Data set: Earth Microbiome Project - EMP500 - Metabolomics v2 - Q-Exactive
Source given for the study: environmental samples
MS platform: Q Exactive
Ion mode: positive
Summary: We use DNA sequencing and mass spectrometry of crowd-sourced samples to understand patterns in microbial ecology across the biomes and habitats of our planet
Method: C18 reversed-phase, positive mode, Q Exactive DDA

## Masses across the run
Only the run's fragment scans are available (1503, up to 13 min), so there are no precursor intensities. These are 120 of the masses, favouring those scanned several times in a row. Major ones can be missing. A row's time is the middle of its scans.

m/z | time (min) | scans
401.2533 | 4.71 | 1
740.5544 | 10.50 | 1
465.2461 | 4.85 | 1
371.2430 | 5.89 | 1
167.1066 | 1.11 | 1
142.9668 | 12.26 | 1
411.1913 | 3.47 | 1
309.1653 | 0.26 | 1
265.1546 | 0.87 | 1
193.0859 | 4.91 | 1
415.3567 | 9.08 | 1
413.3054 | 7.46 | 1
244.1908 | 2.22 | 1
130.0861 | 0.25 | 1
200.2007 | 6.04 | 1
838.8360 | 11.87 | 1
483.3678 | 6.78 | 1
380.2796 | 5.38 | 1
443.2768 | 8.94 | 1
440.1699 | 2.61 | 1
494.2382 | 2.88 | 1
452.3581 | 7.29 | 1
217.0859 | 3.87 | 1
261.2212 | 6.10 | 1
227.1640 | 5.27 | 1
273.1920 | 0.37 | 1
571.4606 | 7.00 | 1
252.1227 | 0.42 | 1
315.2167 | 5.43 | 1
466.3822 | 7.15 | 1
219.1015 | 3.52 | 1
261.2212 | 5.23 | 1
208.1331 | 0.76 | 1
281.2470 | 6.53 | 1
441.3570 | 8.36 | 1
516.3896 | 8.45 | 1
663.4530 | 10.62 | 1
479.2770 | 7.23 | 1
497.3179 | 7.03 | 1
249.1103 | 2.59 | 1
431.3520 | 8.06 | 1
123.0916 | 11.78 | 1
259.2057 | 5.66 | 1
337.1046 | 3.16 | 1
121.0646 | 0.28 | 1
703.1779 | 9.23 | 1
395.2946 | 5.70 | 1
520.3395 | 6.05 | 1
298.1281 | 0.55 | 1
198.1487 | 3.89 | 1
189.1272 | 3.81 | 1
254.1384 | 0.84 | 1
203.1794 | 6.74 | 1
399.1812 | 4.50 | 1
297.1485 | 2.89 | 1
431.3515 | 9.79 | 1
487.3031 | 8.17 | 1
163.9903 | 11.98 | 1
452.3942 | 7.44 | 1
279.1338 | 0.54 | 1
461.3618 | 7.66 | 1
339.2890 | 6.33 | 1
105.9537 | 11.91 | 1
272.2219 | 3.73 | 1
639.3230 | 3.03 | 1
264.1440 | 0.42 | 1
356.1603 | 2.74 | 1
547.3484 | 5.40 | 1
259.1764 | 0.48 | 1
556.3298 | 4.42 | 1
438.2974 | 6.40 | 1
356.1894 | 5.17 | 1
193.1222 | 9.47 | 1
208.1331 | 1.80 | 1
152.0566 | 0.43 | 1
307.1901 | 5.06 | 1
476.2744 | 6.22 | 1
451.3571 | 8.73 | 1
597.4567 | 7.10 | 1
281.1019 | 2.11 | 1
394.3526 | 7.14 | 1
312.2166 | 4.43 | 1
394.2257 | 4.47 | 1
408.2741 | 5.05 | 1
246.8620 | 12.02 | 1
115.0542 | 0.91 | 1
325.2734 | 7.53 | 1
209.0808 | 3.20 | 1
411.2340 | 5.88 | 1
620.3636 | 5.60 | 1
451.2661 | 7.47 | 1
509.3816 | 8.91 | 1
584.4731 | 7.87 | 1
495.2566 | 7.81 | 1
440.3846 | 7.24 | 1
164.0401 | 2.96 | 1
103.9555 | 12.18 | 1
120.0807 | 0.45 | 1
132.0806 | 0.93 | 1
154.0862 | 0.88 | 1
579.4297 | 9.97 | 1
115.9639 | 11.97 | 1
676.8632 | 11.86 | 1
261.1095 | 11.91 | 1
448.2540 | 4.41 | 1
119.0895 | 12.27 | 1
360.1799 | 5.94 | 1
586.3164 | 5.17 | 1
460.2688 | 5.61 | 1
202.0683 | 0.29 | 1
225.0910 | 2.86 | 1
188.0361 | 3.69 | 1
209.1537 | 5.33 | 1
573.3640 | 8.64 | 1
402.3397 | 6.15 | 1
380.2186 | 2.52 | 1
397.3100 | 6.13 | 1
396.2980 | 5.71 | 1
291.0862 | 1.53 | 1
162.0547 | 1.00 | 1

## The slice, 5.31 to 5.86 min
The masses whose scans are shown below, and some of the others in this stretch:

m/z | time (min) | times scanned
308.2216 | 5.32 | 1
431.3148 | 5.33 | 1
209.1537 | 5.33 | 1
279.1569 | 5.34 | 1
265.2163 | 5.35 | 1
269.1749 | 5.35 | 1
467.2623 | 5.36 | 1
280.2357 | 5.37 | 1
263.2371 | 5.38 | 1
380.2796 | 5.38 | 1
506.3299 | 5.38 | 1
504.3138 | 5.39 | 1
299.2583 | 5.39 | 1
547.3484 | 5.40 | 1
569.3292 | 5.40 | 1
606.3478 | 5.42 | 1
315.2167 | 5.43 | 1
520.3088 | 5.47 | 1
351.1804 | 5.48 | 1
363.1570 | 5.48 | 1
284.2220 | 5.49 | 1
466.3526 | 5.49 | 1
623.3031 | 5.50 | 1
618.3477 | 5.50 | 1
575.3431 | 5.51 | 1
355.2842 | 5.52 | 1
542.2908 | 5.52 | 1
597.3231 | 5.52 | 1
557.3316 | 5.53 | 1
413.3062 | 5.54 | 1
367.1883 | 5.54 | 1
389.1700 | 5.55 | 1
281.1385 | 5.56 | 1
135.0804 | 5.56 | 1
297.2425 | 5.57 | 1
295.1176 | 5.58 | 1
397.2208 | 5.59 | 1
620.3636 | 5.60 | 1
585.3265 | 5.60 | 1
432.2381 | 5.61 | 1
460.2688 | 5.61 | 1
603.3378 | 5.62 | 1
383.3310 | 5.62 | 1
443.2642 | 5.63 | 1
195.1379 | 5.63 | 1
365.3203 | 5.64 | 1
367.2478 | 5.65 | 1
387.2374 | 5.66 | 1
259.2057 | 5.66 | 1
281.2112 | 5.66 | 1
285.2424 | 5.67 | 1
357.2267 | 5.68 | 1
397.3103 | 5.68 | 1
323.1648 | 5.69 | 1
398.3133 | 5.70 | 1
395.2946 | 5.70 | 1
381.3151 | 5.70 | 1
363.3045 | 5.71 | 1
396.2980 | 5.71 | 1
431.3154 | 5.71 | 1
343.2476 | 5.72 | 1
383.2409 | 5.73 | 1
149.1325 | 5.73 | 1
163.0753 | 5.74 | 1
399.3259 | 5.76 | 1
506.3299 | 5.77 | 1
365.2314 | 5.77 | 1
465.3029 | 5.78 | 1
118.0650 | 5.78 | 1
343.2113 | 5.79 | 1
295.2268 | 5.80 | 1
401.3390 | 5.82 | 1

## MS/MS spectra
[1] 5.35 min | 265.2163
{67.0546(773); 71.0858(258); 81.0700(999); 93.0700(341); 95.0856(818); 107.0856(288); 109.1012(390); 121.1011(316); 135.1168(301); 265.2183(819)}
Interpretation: [M+H-H2O]+ of FA 17:2;O, C17H30O3; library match, given at the level the spectrum supports. Only the carbons, unsaturation and extra oxygens of the chain are known. Belongs to fatty acid.
Peaks: 265.2183: C17H29O2+ (precursor); 135.1168: C10H15+; 121.1011: C9H13+; 109.1012: C8H13+; 107.0856: C8H11+; 95.0856: C7H11+; 93.0700: C7H9+; 81.0700: C6H9+; 71.0858: C5H11+; 67.0546: C5H7+

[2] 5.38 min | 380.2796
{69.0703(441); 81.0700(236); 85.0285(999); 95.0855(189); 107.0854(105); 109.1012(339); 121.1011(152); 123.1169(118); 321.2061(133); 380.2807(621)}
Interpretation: acylcarnitine; CAR 15:3; C22H37NO4; [M+H]+.
Peaks: 380.2807: C22H38NO4+ (precursor); 321.2061: C19H29O4+ loss of C3H9N; 123.1169: C9H15+; 121.1011: C9H13+; 109.1012: C8H13+; 107.0854: C8H11+; 95.0855: C7H11+; 85.0285: C4H5O2+; 81.0700: C6H9+; 69.0703: C5H9+

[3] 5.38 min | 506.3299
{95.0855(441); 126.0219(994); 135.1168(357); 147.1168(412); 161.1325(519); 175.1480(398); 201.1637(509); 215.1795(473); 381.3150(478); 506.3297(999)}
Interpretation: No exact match. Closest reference: Tauro-Obeticholic acid, CCC1C(O)C2C3CCC(C(C)CCC(=O)NCCS(=O)(=O)O)C3(C)CCC2C2(C)CCC(O)CC12 ([M+H-2H2O]+ 492.3142), shifted by +14.0157 (+CH2). Ion formula C29H48NO4S+. Probably one more CH2 (methylated form or homolog); the site is not known. Treat the relationship as a lead only.
Peaks: 506.3297: C29H48NO4S+ (precursor); 381.3150: C27H41O+; 201.1637: C15H21+; 175.1480: C13H19+; 161.1325: C12H17+; 147.1168: C11H15+; 135.1168: C10H15+; 126.0219: C2H8NO3S+; 95.0855: C7H11+

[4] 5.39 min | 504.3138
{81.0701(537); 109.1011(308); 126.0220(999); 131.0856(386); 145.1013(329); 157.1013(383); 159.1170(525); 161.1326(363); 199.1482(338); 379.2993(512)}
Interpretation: Tentative composition C29H46NO4S+. Another ion of the same compound would help confirm this.
Peaks: 379.2993: C27H39O+; 199.1482: C15H19+; 161.1326: C12H17+; 159.1170: C12H15+; 157.1013: C12H13+; 145.1013: C11H13+; 131.0856: C10H11+; 126.0220: C2H8NO3S+; 109.1011: C8H13+; 81.0701: C6H9+

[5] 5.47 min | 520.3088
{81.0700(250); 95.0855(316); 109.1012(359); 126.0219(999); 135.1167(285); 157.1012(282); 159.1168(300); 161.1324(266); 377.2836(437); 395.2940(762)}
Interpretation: Tentative composition C29H46NO5S+. A better scan would help confirm this.
Peaks: 395.2940: C27H39O2+; 377.2836: C27H37O+; 161.1324: C12H17+; 159.1168: C12H15+; 157.1012: C12H13+; 135.1167: C10H15+; 126.0219: C2H8NO3S+; 109.1012: C8H13+; 95.0855: C7H11+; 81.0700: C6H9+

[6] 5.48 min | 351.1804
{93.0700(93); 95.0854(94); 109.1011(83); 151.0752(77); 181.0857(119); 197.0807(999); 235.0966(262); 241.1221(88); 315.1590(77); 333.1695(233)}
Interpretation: Likely formula C19H26O6 ([M+H]+, ion C19H27O6+).
Peaks: 333.1695: C19H25O5+ loss of H2O; 315.1590: C19H23O4+ loss of 2 H2O; 241.1221: C16H17O2+; 235.0966: C13H15O4+; 197.0807: C10H13O4+; 181.0857: C10H13O3+; 151.0752: C9H11O2+; 109.1011: C8H13+; 95.0854: C7H11+; 93.0700: C7H9+

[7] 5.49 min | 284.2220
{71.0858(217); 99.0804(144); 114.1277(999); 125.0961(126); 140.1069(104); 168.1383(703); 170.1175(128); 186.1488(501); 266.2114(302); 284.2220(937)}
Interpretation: The ion is C16H30NO3+.
Peaks: 284.2220: C16H30NO3+ (precursor); 266.2114: C16H28NO2+ loss of H2O; 186.1488: C10H20NO2+ loss of C6H10O; 170.1175: C9H16NO2+; 168.1383: C10H18NO+; 140.1069: C8H14NO+; 125.0961: C8H13O+; 114.1277: C7H16N+; 99.0804: C6H11O+; 71.0858: C5H11+

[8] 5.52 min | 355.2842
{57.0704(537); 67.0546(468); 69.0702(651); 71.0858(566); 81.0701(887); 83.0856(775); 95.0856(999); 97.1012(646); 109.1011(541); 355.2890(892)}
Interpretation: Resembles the [M+H]+ spectrum of MG 18:1 (m/z 357.2999); the precursor differs by -H2. So [M+H]+ of C21H38O4. Probably two fewer hydrogens (one more ring or double bond); the site is not known. The formula is firmer than the structure.
Peaks: 109.1011: C8H13+; 97.1012: C7H13+; 95.0856: C7H11+; 83.0856: C6H11+; 81.0701: C6H9+; 71.0858: C5H11+; 69.0702: C5H9+; 67.0546: C5H7+; 57.0704: C4H9+

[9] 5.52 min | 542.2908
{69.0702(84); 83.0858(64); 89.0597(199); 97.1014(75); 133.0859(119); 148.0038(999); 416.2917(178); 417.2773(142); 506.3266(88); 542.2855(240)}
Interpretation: Tentative composition C29H45NNaO5S+.
Peaks: 542.2855: C29H45NNaO5S+ (precursor); 417.2773: C27H38NaO2+; 416.2917: C27H39NNaO+; 97.1014: C7H13+; 83.0858: C6H11+; 69.0702: C5H9+

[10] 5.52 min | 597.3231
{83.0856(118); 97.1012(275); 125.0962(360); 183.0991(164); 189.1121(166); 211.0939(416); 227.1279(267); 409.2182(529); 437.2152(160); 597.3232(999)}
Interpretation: Tentative composition C29H50NaO11+.
Peaks: 597.3232: C29H50NaO11+ (precursor); 437.2152: C21H34NaO8+; 409.2182: C20H34NaO7+; 227.1279: C12H19O4+; 211.0939: C9H16NaO4+; 189.1121: C9H17O4+; 183.0991: C8H16NaO3+; 125.0962: C8H13O+; 97.1012: C7H13+; 83.0856: C6H11+

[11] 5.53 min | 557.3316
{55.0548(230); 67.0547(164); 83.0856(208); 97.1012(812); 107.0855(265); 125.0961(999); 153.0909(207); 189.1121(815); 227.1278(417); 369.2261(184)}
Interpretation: The ion is C29H49O10+.
Peaks: 369.2261: C20H33O6+; 227.1278: C12H19O4+; 189.1121: C9H17O4+; 153.0909: C9H13O2+; 125.0961: C8H13O+; 107.0855: C8H11+; 97.1012: C7H13+; 83.0856: C6H11+; 67.0547: C5H7+; 55.0548: C4H7+

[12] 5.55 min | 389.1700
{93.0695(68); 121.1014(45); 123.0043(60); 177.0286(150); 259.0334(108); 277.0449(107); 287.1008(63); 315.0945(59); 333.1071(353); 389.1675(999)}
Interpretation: Likely formula C16H31O7P ([M+Na]+, ion C16H31NaO7P+).
Peaks: 389.1675: C16H31NaO7P+ (precursor); 333.1071: C12H23NaO7P+ loss of C4H8; 287.1008: C11H21NaO5P+; 277.0449: C8H15NaO7P+; 259.0334: C8H13NaO6P+; 177.0286: C4H11NaO4P+; 123.0043: C4H4NaO3+; 121.1014: C9H13+; 93.0695: C7H9+

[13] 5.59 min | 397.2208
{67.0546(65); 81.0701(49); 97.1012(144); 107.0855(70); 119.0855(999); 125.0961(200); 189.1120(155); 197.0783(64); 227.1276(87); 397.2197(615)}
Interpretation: Low-mass fragments fit 125.0961 C8H13O+, 119.0855 C9H11+, 107.0855 C8H11+, 97.1012 C7H13+, 67.0546 C5H7+. Candidate ion formulas, none certain: C21H33O7+, score 0.22. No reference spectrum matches.

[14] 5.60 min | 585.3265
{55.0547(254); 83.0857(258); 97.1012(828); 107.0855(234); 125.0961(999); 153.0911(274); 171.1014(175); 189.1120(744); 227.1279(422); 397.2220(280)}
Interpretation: Tentative composition C30H49O11+.
Peaks: 397.2220: C21H33O7+; 227.1279: C12H19O4+; 189.1120: C9H17O4+; 171.1014: C9H15O3+; 153.0911: C9H13O2+; 125.0961: C8H13O+; 107.0855: C8H11+; 97.1012: C7H13+; 83.0857: C6H11+; 55.0547: C4H7+

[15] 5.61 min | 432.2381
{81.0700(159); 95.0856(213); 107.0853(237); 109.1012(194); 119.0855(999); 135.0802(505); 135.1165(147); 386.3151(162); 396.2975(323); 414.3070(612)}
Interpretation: Tentative composition C24H34NO6+. A better scan would help confirm this.
Peaks: 135.1165: C10H15+; 135.0802: C9H11O+; 119.0855: C9H11+; 109.1012: C8H13+; 107.0853: C8H11+; 95.0856: C7H11+; 81.0700: C6H9+

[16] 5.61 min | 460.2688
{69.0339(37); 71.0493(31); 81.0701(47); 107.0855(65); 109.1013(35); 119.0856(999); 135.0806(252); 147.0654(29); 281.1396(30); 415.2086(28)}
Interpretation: Candidate ion formulas, none certain: C26H38NO6+, score 0.82. If C26H38NO6+: peaks explained: 135.0806 C9H11O+, 119.0856 C9H11+, 107.0855 C8H11+, 81.0701 C6H9+. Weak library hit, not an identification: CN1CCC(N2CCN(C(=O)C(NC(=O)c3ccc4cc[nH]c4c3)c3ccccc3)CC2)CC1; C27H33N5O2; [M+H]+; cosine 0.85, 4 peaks.

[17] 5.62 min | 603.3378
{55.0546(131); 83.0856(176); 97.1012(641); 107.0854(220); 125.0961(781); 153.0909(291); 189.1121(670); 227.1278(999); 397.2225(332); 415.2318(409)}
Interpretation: Tentative composition C30H51O12+.
Peaks: 415.2318: C21H35O8+; 397.2225: C21H33O7+; 227.1278: C12H19O4+; 189.1121: C9H17O4+; 153.0909: C9H13O2+; 125.0961: C8H13O+; 107.0854: C8H11+; 97.1012: C7H13+; 83.0856: C6H11+; 55.0546: C4H7+

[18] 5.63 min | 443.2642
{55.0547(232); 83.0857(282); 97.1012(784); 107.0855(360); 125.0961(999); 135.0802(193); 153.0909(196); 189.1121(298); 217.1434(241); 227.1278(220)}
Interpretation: Tentative composition C23H39O8+.
Peaks: 227.1278: C12H19O4+; 217.1434: C11H21O4+; 189.1121: C9H17O4+; 153.0909: C9H13O2+; 135.0802: C9H11O+; 125.0961: C8H13O+; 107.0855: C8H11+; 97.1012: C7H13+; 83.0857: C6H11+; 55.0547: C4H7+

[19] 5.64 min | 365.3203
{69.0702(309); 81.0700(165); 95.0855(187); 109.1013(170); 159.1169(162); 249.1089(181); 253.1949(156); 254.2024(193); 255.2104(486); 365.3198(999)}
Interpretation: Tentative composition C27H41+.
Peaks: 365.3198: C27H41+ (precursor); 255.2104: C19H27+; 254.2024: C19H26+•; 253.1949: C19H25+; 159.1169: C12H15+; 109.1013: C8H13+; 95.0855: C7H11+; 81.0700: C6H9+; 69.0702: C5H9+
Chance of each structure for C27H44O2 [M+H-2H2O]+: 0.13 CC(C)CC=CC(C)C1C(O)CC2C3CC=C4CC(O)CCC4(C)C3CCC21C; 0.05 CC(C)=CCC(O)C(C)C1CCC2C3CC=C4CC(O)CCC4(C)C3CCC12C; 0.04 CC(C)CC=CC(C)C1CCC2=C3C(O)CC4CC(O)CCC4(C)C3CCC21C; 0.04 CC(C)CC=CC(C)(O)C1CCC2C3CC=C4CC(O)CCC4(C)C3CCC21C; 0.03 CC(C)=CCCC(C)C1(O)CCC2C3CC=C4CC(O)CCC4(C)C3CCC21C; 0.71 something else

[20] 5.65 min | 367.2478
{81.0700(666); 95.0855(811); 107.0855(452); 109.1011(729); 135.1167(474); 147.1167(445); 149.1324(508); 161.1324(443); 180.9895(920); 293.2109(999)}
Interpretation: The ion is C21H35O5+. A better scan would help confirm this.
Peaks: 293.2109: C18H29O3+ loss of C3H6O2; 161.1324: C12H17+; 149.1324: C11H17+; 147.1167: C11H15+; 135.1167: C10H15+; 109.1011: C8H13+; 107.0855: C8H11+; 95.0855: C7H11+; 81.0700: C6H9+

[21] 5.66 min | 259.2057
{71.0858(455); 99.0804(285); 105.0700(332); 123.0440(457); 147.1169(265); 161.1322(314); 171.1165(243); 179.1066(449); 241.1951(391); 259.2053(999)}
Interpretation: The ion is C18H27O+.
Peaks: 259.2053: C18H27O+ (precursor); 241.1951: C18H25+ loss of H2O; 171.1165: C13H15+ loss of C5H12O; 161.1322: C12H17+ loss of C6H10O; 147.1169: C11H15+; 105.0700: C8H9+; 99.0804: C6H11O+; 71.0858: C5H11+

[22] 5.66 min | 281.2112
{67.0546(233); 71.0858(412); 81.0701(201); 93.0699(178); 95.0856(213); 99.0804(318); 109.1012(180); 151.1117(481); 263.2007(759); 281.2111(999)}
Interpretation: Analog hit: FA 18:2;O3 | [M+H-2H2O]+ | delta -12.0000 | -C. That gives C17H29O3+. The formula is firmer than the structure.
Peaks: 281.2111: C17H29O3+ (precursor); 263.2007: C17H27O2+ loss of H2O; 151.1117: C10H15O+; 109.1012: C8H13+; 95.0856: C7H11+; 93.0699: C7H9+; 81.0701: C6H9+; 71.0858: C5H11+; 67.0546: C5H7+

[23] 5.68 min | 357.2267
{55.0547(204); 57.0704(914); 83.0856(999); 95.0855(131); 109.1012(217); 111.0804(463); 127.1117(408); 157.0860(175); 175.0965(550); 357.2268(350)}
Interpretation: Tentative composition C19H33O6+.
Peaks: 357.2268: C19H33O6+ (precursor); 175.0965: C8H15O4+; 157.0860: C8H13O3+; 127.1117: C8H15O+; 111.0804: C7H11O+; 109.1012: C8H13+; 95.0855: C7H11+; 83.0856: C6H11+; 57.0704: C4H9+; 55.0547: C4H7+

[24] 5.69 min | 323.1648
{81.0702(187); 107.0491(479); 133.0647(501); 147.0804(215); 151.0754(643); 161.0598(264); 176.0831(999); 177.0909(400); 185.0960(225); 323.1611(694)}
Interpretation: Low-mass fragments fit 151.0754 C9H11O2+, 107.0491 C7H7O+, 81.0702 C6H9+. No confident formula. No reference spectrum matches.

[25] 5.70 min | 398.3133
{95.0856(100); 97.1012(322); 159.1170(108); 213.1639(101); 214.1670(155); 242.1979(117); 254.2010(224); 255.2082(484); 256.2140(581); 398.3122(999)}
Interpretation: The ion is C27H41O2+. Likely class: Steroids and steroid derivatives. What was isolated is the M+1 isotope of that ion.

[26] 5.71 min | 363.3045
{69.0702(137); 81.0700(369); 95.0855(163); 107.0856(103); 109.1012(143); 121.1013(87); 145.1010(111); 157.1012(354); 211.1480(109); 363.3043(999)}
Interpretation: Tentative composition C27H39+.
Peaks: 363.3043: C27H39+ (precursor); 211.1480: C16H19+; 157.1012: C12H13+; 145.1010: C11H13+; 121.1013: C9H13+; 109.1012: C8H13+; 107.0856: C8H11+; 95.0855: C7H11+; 81.0700: C6H9+; 69.0702: C5H9+

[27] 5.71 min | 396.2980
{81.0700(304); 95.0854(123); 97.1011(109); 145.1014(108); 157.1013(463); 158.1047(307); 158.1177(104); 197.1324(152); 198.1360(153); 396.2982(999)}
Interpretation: Tentative composition C27H39O2+. What was isolated is the M+1 isotope of that ion.

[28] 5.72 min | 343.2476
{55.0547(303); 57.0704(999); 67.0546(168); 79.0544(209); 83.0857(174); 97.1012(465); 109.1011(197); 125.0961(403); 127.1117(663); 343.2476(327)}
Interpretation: Tentative composition C19H35O5+.
Peaks: 343.2476: C19H35O5+ (precursor); 127.1117: C8H15O+; 125.0961: C8H13O+; 109.1011: C8H13+; 97.1012: C7H13+; 83.0857: C6H11+; 79.0544: C6H7+; 67.0546: C5H7+; 57.0704: C4H9+; 55.0547: C4H7+

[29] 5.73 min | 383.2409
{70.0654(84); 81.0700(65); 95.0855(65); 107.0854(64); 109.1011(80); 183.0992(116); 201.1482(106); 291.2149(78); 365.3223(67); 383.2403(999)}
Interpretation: Low-mass fragments fit 109.1011 C8H13+, 107.0854 C8H11+, 95.0855 C7H11+, 81.0700 C6H9+, 70.0654 C4H8N+. No confident formula. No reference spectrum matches.

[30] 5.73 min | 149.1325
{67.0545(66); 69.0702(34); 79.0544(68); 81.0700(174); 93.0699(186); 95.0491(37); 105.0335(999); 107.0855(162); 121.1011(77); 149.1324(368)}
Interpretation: The ion is C11H17+.

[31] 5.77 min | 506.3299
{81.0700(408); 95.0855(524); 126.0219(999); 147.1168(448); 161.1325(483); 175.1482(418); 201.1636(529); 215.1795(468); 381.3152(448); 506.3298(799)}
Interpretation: [M+H-2H2O]+ of C29H51NO6S; a weak lead is 3alpha,7alpha-dihydroxy-5beta-cholestan-26-oyl taurine, CC(CCCC(C)C1CCC2C3C(O)CC4CC(O)CCC4(C)C3CCC12C)C(=O)NCCS(=O)(=O)O or something close to it. Likely class: Steroids and steroid derivatives.
Peaks: 506.3298: C29H48NO4S+ (precursor); 381.3152: C27H41O+; 215.1795: C16H23+; 201.1636: C15H21+; 175.1482: C13H19+; 161.1325: C12H17+; 147.1168: C11H15+; 126.0219: C2H8NO3S+; 95.0855: C7H11+; 81.0700: C6H9+
Chance of each structure for C29H51NO6S [M+H-2H2O]+: 0.39 3alpha,7alpha-dihydroxy-5beta-cholestan-26-oyl taurine, CC(CCCC(C)C1CCC2C3C(O)CC4CC(O)CCC4(C)C3CCC12C)C(=O)NCCS(=O)(=O)O; 0.61 something else

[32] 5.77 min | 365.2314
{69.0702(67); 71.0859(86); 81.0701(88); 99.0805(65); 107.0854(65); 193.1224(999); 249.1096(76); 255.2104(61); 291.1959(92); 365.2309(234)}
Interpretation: Tentative composition C21H33O5+. A better scan would help confirm this.
Peaks: 365.2309: C21H33O5+ (precursor); 291.1959: C18H27O3+ loss of C3H6O2; 255.2104: C19H27+; 193.1224: C12H17O2+; 107.0854: C8H11+; 99.0805: C6H11O+; 81.0701: C6H9+; 71.0859: C5H11+; 69.0702: C5H9+

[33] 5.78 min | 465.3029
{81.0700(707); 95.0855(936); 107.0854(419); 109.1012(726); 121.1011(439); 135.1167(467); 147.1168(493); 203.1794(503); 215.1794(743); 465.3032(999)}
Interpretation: Likely formula C27H48O6S ([M+H-2H2O]+, ion C27H45O4S+). Likely class: Steroids and steroid derivatives.
Peaks: 465.3032: C27H45O4S+ (precursor); 215.1794: C16H23+; 203.1794: C15H23+; 147.1168: C11H15+; 135.1167: C10H15+; 121.1011: C9H13+; 109.1012: C8H13+; 107.0854: C8H11+; 95.0855: C7H11+; 81.0700: C6H9+
Chance of each structure: 0.10 CC(CCCC(C)C1CCC2C3C(O)CC4CC(O)CCC4(C)C3CCC12C)COS(=O)(=O)O as [M+H-2H2O]+ (in silico); 0.07 CC(C)=CCCC(C)C1CCC2C3CC=C4CC(OS(=O)(=O)O)CCC4(C)C3CCC12C as [M+H]+; 0.05 CC(C)C(CCC(C)C1CCC2C3C(O)CC4CC(O)CCC4(C)C3CCC12C)OS(=O)(=O)O as [M+H-2H2O]+; 0.78 something else

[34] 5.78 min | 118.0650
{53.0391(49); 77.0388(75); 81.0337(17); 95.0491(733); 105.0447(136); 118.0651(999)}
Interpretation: Tentative composition C8H8N+.

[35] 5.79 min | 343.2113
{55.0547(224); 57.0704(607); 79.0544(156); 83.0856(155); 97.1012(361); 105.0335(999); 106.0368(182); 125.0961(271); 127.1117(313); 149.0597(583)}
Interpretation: Likely formula C18H30O6 ([M+H]+, ion C18H31O6+). A better scan would help confirm this.
Peaks: 149.0597: C9H9O2+; 127.1117: C8H15O+; 125.0961: C8H13O+; 105.0335: C7H5O+; 97.1012: C7H13+; 83.0856: C6H11+; 79.0544: C6H7+; 57.0704: C4H9+; 55.0547: C4H7+

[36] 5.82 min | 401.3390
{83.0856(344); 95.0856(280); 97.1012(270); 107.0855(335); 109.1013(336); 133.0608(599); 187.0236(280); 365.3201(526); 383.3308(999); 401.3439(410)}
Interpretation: Tentative composition C22H45N2O4+. A better scan would help confirm this.
Peaks: 133.0608: C4H9N2O3+; 109.1013: C8H13+; 107.0855: C8H11+; 97.1012: C7H13+; 95.0856: C7H11+; 83.0856: C6H11+
Chance of each structure: 0.04 CCCCCCCCC=CCCCCCCCC(=O)NC(CO)C(=O)OC as [M+NH4]+; 0.03 CCCCCCCCCCCCCCC(O)CC(=O)NCCCC(N)C(=O)O as [M+H]+ (in silico); 0.93 something else

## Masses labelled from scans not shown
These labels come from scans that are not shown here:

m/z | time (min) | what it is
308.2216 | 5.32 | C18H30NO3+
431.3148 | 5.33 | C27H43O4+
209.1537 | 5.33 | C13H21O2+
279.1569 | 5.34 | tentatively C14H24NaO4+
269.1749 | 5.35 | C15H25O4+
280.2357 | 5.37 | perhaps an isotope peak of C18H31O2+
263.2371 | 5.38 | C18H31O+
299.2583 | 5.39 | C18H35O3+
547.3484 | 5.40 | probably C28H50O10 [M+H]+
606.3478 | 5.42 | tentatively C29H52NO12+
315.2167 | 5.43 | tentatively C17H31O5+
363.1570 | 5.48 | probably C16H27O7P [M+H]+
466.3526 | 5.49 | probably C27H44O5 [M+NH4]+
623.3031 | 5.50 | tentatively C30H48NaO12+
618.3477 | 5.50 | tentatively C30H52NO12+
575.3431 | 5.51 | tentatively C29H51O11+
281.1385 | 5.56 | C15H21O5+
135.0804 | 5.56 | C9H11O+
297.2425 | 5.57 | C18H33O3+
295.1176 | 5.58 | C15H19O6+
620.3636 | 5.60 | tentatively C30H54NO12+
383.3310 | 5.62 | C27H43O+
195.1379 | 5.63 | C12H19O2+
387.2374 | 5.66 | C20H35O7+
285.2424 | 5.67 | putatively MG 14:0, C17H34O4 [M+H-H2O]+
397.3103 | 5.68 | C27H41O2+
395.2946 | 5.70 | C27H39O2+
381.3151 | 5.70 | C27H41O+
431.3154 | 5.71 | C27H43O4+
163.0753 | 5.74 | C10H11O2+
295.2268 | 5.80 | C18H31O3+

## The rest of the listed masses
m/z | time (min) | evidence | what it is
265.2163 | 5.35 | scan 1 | putatively FA 17:2;O, C17H30O3 [M+H-H2O]+
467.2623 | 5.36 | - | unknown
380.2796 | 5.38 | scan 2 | CAR 15:3, C22H37NO4 [M+H]+
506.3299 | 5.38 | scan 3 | C29H48NO4S+
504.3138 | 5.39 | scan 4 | tentatively C29H46NO4S+
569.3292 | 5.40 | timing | probably [M+Na]+ of the molecule that gives 547.3484 (C28H50O10)
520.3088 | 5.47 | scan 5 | tentatively C29H46NO5S+
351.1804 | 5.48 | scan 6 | probably C19H26O6 [M+H]+
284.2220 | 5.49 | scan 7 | C16H30NO3+
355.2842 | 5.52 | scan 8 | probably C21H38O4 [M+H]+
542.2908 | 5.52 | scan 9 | tentatively C29H45NNaO5S+
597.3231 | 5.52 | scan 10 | tentatively C29H50NaO11+
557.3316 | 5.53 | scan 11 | C29H49O10+
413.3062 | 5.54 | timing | probably [M+H-2H2O]+ of the molecule that gives 466.3526 (C27H44O5)
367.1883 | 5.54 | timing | probably [M+H]+ of the molecule that gives 389.1700 (C16H31O7P)
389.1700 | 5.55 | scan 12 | probably C16H31O7P [M+Na]+
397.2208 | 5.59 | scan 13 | unknown
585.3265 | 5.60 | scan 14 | tentatively C30H49O11+
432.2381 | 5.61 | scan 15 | tentatively C24H34NO6+
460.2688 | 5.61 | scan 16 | unknown
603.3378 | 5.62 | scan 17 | tentatively C30H51O12+
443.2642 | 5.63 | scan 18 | tentatively C23H39O8+
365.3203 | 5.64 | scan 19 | tentatively C27H41+
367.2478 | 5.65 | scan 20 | probably C21H35O5+
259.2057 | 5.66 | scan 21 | C18H27O+
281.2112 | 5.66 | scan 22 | C17H29O3+
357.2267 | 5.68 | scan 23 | tentatively C19H33O6+
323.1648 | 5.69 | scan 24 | unknown
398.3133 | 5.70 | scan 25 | perhaps an isotope peak of C27H41O2+
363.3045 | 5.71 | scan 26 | tentatively C27H39+
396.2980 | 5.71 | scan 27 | perhaps an isotope peak of C27H39O2+
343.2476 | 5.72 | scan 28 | tentatively C19H35O5+
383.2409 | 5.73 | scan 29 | unknown
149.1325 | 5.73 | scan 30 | probably C11H17+
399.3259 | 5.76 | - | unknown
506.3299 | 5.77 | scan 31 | tentatively 3alpha,7alpha-dihydroxy-5beta-cholestan-26-oyl taurine or an isomer, C29H51NO6S [M+H-2H2O]+
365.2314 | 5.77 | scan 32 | tentatively C21H33O5+
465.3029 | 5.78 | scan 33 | probably C27H48O6S [M+H-2H2O]+
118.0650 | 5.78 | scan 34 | tentatively C8H8N+
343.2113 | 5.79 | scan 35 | probably C18H30O6 [M+H]+
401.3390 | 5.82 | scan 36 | tentatively C22H45N2O4+

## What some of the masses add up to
- At 5.40 min, 2 masses probably come from one molecule, C28H50O10: 547.3484 [M+H]+ and 569.3292 [M+Na]+.
- At 5.49 min, 2 masses probably come from one molecule, C27H44O5: 466.3526 [M+NH4]+ and 413.3062 [M+H-2H2O]+.
- At 5.55 min, 2 masses probably come from one molecule, C16H31O7P: 389.1700 [M+Na]+ and 367.1883 [M+H]+.